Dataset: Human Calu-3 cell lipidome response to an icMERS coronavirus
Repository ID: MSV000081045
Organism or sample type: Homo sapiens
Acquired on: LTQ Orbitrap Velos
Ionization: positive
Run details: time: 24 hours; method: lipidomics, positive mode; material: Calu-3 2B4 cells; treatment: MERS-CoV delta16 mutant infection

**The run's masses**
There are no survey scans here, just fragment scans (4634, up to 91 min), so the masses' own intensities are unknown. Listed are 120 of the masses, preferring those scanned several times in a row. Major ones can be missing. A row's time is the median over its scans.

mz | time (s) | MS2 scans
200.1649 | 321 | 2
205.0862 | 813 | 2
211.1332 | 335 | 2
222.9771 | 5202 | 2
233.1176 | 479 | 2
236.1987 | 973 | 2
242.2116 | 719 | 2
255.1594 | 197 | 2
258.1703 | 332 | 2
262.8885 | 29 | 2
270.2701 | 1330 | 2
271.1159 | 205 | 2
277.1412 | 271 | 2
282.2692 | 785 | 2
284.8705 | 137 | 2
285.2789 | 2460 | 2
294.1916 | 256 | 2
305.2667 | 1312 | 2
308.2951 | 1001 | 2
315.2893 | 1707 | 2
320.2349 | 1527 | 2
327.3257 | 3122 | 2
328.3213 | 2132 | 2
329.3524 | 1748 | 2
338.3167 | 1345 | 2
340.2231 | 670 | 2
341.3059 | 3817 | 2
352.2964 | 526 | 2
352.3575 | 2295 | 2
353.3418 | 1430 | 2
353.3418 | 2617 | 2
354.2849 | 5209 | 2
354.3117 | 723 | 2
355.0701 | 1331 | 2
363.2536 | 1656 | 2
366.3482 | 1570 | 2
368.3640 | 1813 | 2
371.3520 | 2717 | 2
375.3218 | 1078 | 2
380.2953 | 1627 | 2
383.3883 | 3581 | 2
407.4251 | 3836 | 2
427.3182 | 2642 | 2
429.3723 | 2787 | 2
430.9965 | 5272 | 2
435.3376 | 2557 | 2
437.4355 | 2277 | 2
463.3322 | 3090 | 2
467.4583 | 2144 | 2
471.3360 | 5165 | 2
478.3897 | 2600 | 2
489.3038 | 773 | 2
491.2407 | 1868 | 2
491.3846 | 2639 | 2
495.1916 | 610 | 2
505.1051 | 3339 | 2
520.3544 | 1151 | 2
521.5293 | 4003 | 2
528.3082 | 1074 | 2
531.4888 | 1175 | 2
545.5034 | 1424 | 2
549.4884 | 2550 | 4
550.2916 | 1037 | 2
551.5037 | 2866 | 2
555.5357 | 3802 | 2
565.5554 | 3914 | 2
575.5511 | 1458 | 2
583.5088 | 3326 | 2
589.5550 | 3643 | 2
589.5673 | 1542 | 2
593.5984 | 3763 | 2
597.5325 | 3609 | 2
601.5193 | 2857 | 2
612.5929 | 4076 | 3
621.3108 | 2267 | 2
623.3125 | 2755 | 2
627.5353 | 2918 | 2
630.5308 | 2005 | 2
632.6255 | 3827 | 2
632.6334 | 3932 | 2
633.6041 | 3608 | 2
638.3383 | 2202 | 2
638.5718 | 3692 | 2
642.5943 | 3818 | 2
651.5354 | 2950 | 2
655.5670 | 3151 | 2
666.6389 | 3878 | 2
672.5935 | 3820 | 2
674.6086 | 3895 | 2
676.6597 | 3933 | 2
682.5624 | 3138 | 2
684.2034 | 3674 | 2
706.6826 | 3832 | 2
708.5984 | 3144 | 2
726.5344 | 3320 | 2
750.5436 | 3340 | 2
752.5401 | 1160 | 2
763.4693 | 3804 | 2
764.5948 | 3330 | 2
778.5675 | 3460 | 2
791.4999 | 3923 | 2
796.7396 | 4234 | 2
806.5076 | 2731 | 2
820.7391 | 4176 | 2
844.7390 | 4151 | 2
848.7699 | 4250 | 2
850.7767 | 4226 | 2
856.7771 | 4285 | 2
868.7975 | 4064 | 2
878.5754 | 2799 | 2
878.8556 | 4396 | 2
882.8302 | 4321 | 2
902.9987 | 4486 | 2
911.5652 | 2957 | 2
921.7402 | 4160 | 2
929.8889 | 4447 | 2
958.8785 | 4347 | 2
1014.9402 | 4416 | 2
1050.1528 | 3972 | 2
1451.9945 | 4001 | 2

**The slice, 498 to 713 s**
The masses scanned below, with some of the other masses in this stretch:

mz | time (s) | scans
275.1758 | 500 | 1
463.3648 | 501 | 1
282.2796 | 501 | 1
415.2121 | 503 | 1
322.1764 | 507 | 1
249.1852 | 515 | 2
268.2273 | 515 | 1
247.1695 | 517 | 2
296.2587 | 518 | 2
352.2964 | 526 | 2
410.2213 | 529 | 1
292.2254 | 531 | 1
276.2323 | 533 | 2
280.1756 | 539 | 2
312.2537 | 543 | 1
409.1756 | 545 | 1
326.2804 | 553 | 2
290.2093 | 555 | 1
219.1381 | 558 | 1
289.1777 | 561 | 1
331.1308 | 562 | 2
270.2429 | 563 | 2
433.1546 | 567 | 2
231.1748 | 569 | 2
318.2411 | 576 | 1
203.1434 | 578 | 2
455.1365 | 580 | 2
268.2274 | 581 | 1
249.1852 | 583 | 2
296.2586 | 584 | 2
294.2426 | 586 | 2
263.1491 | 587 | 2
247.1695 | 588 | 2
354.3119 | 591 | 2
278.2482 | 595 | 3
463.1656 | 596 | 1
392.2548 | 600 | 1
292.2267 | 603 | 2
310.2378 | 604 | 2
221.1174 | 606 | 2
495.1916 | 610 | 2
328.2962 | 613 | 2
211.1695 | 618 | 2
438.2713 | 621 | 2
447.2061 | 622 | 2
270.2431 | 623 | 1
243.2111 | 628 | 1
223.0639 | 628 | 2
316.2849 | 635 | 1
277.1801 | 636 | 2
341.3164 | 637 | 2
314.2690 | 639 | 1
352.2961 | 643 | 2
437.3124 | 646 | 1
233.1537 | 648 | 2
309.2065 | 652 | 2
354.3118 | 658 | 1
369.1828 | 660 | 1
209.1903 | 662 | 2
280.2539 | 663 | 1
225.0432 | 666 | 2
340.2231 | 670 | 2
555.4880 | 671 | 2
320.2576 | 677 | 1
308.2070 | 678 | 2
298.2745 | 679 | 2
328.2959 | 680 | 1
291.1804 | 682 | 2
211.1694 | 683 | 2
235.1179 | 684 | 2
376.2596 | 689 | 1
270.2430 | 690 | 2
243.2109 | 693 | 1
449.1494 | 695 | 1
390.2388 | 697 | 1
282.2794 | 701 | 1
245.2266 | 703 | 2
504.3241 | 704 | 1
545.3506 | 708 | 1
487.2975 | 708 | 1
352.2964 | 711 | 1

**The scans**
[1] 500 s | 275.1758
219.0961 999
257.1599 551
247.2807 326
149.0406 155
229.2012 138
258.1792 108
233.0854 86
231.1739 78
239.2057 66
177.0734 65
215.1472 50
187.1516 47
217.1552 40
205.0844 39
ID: Tentative composition C16H23N2O2+. A better scan would help confirm this.

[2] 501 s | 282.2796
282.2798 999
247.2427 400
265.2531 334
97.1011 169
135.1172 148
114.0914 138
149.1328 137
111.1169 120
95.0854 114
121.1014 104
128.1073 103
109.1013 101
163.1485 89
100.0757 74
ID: A weak lead: FA 18:1 amide, C18H35NO, [M+H]+.
Peak assignments: 282.2798: C18H36NO+ precursor | 265.2531: C18H33O+ (NH3 lost) | 247.2427: C18H31+ (H2O + NH3 lost) | 149.1328: C11H17+ | 135.1172: C10H15+ | 128.1073: C7H14NO+ (C11H22 lost) | 121.1014: C9H13+ | 114.0914: C6H12NO+ (C12H24 lost) | 111.1169: C8H15+ (C10H21NO lost) | 109.1013: C8H13+ (C10H23NO lost) | 100.0757: C5H10NO+ (C13H26 lost) | 97.1011: C7H13+ (C11H23NO lost) | 95.0854: C7H11+ (C11H25NO lost)

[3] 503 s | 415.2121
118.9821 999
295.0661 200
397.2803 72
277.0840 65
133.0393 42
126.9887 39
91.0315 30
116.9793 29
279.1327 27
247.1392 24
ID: Tentative composition C24H31O6+. A better scan would help confirm this. Some main peaks are unassigned, so the spectrum may be mixed.

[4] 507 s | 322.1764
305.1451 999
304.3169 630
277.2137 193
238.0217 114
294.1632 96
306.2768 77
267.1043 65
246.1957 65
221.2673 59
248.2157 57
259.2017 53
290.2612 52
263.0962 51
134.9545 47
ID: Tentative composition C16H24N3O4+. A better scan would help confirm this.

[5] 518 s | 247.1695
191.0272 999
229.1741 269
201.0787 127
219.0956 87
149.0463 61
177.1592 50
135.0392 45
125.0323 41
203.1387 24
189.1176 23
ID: The ion is C16H23O2+. A better scan would help confirm this. Some main peaks are unassigned, so the spectrum may be mixed.

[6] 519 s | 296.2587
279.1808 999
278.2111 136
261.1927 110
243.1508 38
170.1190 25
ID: The ion is C18H34NO2+. A better scan would help confirm this. Some main peaks are unassigned, so the spectrum may be mixed.

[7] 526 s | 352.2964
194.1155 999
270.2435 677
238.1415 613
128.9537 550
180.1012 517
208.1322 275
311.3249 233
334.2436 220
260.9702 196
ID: Tentative composition C20H38N3O2+. A better scan would help confirm this.

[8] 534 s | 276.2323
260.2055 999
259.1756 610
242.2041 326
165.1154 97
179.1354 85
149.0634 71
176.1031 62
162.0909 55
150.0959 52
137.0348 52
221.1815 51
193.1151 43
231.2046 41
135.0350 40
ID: The ion is C18H30NO+. A better scan would help confirm this. Some main peaks are unassigned, so the spectrum may be mixed.

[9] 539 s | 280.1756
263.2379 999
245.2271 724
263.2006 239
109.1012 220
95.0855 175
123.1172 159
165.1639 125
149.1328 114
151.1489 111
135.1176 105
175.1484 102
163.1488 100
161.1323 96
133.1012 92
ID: Tentative composition C12H26NO6+. This spectrum alone may not be enough to confirm it.

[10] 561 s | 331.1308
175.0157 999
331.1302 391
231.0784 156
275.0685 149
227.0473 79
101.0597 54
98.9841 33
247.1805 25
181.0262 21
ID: Tentative composition C15H24O6P+.
Chance of each structure for C15H23O6P [M+H]+: CCCCOP(=O)(OCC1(CO)COC1)Oc1ccccc1 (in silico), p=15% | other, p=85%
Peak assignments: 331.1302: C15H24O6P+ precursor | 275.0685: C11H16O6P+ (C4H8 lost) | 231.0784: C10H16O4P+ (C5H8O2 lost) | 227.0473: C10H12O4P+ (C5H12O2 lost) | 175.0157: C6H8O4P+ (C9H16O2 lost) | 101.0597: C5H9O2+

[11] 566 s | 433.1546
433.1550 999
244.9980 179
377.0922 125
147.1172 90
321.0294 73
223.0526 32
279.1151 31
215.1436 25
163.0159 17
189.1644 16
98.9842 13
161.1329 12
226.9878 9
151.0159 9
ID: Precursor loses C4H8 to 377.0922. Low-mass fragments fit 161.1329 C12H17+, 147.1172 C11H15+. Candidate ion formulas, none certain: C19H31O7P2+, score 0.37.

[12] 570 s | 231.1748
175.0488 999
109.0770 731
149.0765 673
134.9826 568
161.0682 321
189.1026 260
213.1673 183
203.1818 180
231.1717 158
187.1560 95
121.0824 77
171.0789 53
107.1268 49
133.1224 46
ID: The ion is C16H23O+. A better scan would help confirm this. Some main peaks are unassigned, so the spectrum may be mixed.

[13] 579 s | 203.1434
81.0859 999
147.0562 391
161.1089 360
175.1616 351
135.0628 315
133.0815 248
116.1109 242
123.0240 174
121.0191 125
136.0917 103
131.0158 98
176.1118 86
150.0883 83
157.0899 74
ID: The ion is C14H19O+. A better scan would help confirm this. Some main peaks are unassigned, so the spectrum may be mixed.

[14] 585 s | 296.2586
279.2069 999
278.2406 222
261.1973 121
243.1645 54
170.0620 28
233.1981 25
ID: Tentative composition C18H34NO2+. Some main peaks are unassigned, so the spectrum may be mixed.

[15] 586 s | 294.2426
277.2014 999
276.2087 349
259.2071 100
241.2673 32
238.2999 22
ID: The ion is C18H32NO2+. A better scan would help confirm this.

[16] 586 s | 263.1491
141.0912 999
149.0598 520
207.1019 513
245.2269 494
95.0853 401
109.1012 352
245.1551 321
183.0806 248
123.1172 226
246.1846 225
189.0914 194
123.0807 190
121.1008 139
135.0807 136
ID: Tentative composition C12H23O6+.
Peak assignments: 149.0598: C9H9O2+ | 141.0912: C8H13O2+ (C4H10O4 lost) | 135.0807: C9H11O+ | 123.1172: C9H15+ (C3H8O6 lost) | 123.0807: C8H11O+ | 121.1008: C9H13+ | 109.1012: C8H13+ (C4H10O6 lost) | 95.0853: C7H11+ (C5H12O6 lost)

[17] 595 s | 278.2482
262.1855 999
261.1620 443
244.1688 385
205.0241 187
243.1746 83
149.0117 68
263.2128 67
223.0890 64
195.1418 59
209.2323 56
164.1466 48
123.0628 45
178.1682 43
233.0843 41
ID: The ion is C18H32NO+. A better scan would help confirm this. Some main peaks are unassigned, so the spectrum may be mixed.

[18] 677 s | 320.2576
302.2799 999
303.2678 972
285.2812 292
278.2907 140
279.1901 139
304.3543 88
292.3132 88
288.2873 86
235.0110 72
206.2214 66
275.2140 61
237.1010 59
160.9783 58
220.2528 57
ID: Tentative composition C20H34NO2+. A better scan would help confirm this.

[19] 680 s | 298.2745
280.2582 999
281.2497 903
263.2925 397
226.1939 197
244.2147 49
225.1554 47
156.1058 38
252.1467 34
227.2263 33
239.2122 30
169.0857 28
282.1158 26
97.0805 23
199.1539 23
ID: The ion is C18H36NO2+. Some main peaks are unassigned, so the spectrum may be mixed.

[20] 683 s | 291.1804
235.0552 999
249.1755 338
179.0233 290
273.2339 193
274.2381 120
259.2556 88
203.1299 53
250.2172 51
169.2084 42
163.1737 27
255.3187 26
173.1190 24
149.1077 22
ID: Tentative composition C14H27O6+. Another ion of the same compound would help confirm this. Some main peaks are unassigned, so the spectrum may be mixed.

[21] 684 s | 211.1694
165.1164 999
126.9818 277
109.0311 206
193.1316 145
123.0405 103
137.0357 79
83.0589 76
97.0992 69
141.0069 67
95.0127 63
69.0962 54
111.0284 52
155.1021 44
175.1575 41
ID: The ion is C13H23O2+. A better scan would help confirm this. Some main peaks are unassigned, so the spectrum may be mixed.

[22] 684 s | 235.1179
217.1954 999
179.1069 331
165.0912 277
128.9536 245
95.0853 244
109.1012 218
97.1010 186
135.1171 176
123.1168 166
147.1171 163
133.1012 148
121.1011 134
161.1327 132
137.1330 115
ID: Low-mass fragments fit 97.1010 C7H13+, 95.0853 C7H11+.

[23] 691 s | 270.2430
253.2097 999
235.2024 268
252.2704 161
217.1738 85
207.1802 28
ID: The ion is C16H32NO2+. A better scan would help confirm this. Some main peaks are unassigned, so the spectrum may be mixed.

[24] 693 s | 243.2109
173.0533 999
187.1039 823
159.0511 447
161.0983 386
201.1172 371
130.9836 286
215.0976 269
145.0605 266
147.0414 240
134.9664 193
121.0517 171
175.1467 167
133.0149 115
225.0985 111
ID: The ion is C18H27+. A better scan would help confirm this. Some main peaks are unassigned, so the spectrum may be mixed.

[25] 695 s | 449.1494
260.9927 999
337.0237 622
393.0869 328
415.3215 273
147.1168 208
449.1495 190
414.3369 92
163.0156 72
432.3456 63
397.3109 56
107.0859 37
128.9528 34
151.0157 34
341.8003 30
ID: Precursor loses C4H8 to 393.0869. Low-mass fragments fit 147.1168 C11H15+.

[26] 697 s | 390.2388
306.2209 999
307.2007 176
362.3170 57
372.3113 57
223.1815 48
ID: Tentative composition C21H32N3O4+. A better scan would help confirm this.

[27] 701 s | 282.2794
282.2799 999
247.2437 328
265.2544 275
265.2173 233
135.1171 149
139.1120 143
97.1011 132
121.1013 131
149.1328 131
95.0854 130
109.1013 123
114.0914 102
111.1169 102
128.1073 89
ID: The ion is C18H36NO+.
Peak assignments: 282.2799: C18H36NO+ precursor | 149.1328: C11H17+ | 139.1120: C9H15O+ (C9H21N lost) | 135.1171: C10H15+ | 128.1073: C7H14NO+ (C11H22 lost) | 121.1013: C9H13+ | 114.0914: C6H12NO+ (C12H24 lost) | 111.1169: C8H15+ (C10H21NO lost) | 109.1013: C8H13+ (C10H23NO lost) | 97.1011: C7H13+ (C11H23NO lost) | 95.0854: C7H11+ (C11H25NO lost)

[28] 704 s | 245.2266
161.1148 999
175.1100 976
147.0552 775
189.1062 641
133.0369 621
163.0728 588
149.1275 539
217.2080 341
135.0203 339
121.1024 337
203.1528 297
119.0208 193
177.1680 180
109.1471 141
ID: The ion is C18H29+. A better scan would help confirm this. Some main peaks are unassigned, so the spectrum may be mixed.

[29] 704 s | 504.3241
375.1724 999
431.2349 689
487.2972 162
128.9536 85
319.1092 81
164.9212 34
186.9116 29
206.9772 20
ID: Tentative composition C29H47NO4P+.
Chance of each structure for C29H43O4P [M+NH4]+: CC(C)(C)c1cc2c(c(C(C)(C)C)c1)OP(=O)(O)Oc1c(cc(C(C)(C)C)cc1C(C)(C)C)C2, p=47% | other, p=53%
Peak assignments: 487.2972: C29H44O4P+ (NH3 lost) | 431.2349: C25H36O4P+ (C4H11N lost) | 375.1724: C21H28O4P+ (C8H19N lost) | 319.1092: C17H20O4P+ (C12H27N lost)

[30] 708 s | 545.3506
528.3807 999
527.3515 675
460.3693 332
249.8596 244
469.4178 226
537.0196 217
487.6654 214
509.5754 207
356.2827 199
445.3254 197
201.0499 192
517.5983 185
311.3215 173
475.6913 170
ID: Tentative composition C31H50N2O4P+. Another ion of the same compound would help confirm this. Some main peaks are unassigned, so the spectrum may be mixed.

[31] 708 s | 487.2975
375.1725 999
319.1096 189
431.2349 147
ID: [M+H]+ of C29H43O4P; best candidate, uncertain: CC(C)(C)c1cc2c(c(C(C)(C)C)c1)OP(=O)(O)Oc1c(cc(C(C)(C)C)cc1C(C)(C)C)C2. Likely class: Organic phosphoric acids and derivatives.
Chance of each structure for C29H43O4P [M+H]+: CC(C)(C)c1cc2c(c(C(C)(C)C)c1)OP(=O)(O)Oc1c(cc(C(C)(C)C)cc1C(C)(C)C)C2, p=54% | CC(C)(C)c1ccc2c(C(C)(C)C)c1Cc1c(C(C)(C)C)ccc(c1C(C)(C)C)OP(=O)(O)O2, p=4% | COP1(=O)Oc2c(cc(C(C)(C)C)cc2C(C)(C)C)-c2cc(C(C)(C)C)cc(C(C)(C)C)c2O1, p=4% | CC(C)(C)c1cc2c(c(C(C)(C)C)c1)Cc1c(cc(C(C)(C)C)cc1C(C)(C)C)OP(=O)(O)O2, p=4% | other, p=34%
Peak assignments: 431.2349: C25H36O4P+ (C4H8 lost) | 375.1725: C21H28O4P+ (C8H16 lost) | 319.1096: C17H20O4P+ (C12H24 lost)

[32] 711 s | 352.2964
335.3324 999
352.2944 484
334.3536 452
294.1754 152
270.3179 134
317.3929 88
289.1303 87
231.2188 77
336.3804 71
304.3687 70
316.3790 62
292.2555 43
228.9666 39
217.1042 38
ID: Tentative composition C20H38N3O2+. A better scan would help confirm this. Some main peaks are unassigned, so the spectrum may be mixed.

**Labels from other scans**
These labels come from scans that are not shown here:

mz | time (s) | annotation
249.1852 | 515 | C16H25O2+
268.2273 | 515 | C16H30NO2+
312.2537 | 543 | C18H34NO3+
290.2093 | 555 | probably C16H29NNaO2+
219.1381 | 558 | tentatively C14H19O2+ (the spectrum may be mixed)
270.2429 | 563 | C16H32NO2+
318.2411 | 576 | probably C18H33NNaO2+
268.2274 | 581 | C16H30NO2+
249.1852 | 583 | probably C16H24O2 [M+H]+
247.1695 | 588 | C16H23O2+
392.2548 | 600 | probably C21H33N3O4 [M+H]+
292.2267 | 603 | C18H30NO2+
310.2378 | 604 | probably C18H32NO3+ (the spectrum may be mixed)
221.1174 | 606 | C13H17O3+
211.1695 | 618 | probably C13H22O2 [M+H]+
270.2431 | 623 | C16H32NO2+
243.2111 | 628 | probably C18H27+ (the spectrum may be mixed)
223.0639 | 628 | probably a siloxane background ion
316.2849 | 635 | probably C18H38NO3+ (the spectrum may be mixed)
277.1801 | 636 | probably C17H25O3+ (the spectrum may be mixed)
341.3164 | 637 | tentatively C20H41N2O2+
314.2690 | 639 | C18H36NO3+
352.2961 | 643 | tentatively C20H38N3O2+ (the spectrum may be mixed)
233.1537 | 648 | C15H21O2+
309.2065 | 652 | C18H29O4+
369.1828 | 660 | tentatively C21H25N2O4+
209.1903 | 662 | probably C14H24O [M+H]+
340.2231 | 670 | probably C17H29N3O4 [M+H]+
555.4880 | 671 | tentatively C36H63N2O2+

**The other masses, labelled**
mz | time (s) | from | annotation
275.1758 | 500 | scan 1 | tentatively C16H23N2O2+
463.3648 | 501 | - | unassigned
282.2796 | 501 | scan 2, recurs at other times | tentatively FA 18:1 amide, C18H35NO [M+H]+, usually a lab contaminant (perhaps background, or a peak's tail)
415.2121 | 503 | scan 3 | tentatively C24H31O6+ (the spectrum may be mixed)
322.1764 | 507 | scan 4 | tentatively C16H24N3O4+
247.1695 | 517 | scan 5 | probably C16H23O2+ (the spectrum may be mixed)
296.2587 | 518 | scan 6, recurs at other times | probably C18H34NO2+ (the spectrum may be mixed) (perhaps background, or a peak's tail)
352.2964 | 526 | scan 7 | tentatively C20H38N3O2+
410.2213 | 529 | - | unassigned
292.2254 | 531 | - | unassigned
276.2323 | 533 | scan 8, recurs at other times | probably C18H30NO+ (the spectrum may be mixed) (perhaps background, or a peak's tail)
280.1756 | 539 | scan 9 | tentatively C12H26NO6+
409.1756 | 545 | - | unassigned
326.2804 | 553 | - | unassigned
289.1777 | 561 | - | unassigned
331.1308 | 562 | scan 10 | tentatively C15H24O6P+
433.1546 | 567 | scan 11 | unassigned
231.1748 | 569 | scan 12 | probably C16H23O+ (the spectrum may be mixed)
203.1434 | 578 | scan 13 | probably C14H19O+ (the spectrum may be mixed)
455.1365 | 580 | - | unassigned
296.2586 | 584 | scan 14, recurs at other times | tentatively C18H34NO2+ (the spectrum may be mixed) (perhaps background, or a peak's tail)
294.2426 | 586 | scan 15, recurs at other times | probably C18H32NO2+ (perhaps background, or a peak's tail)
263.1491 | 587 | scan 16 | tentatively C12H23O6+
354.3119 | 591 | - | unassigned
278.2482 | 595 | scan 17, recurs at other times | probably C18H32NO+ (the spectrum may be mixed) (perhaps background, or a peak's tail)
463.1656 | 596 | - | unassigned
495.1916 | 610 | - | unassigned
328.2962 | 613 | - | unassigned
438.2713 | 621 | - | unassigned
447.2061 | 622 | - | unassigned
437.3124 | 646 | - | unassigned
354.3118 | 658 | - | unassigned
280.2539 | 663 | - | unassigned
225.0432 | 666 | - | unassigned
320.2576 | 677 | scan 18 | tentatively C20H34NO2+
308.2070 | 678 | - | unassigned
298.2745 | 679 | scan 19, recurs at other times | probably C18H36NO2+ (the spectrum may be mixed) (perhaps background, or a peak's tail)
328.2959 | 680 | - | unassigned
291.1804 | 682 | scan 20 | tentatively C14H27O6+ (the spectrum may be mixed)
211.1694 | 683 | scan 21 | probably C13H23O2+ (the spectrum may be mixed)
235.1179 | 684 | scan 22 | unassigned
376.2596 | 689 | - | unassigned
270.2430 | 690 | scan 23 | probably C16H32NO2+ (the spectrum may be mixed)
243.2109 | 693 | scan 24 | probably C18H27+ (the spectrum may be mixed)
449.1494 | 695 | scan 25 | unassigned
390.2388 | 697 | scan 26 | tentatively C21H32N3O4+
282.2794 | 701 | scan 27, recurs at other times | C18H36NO+ (perhaps background, or a peak's tail)
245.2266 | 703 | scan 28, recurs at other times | probably C18H29+ (the spectrum may be mixed) (perhaps background, or a peak's tail)
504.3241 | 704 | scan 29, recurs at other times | tentatively C29H47NO4P+ (perhaps background, or a peak's tail)
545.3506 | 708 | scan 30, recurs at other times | tentatively C31H50N2O4P+ (the spectrum may be mixed) (perhaps background, or a peak's tail)
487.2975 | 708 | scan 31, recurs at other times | tentatively CC(C)(C)c1cc2c(c(C(C)(C)C)c1)OP(=O)(O)Oc1c(cc(C(C)(C)C)cc1C(C)(C)C)C2, C29H43O4P [M+H]+, usually a lab contaminant (perhaps background, or a peak's tail)
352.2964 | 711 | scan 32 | tentatively C20H38N3O2+ (the spectrum may be mixed)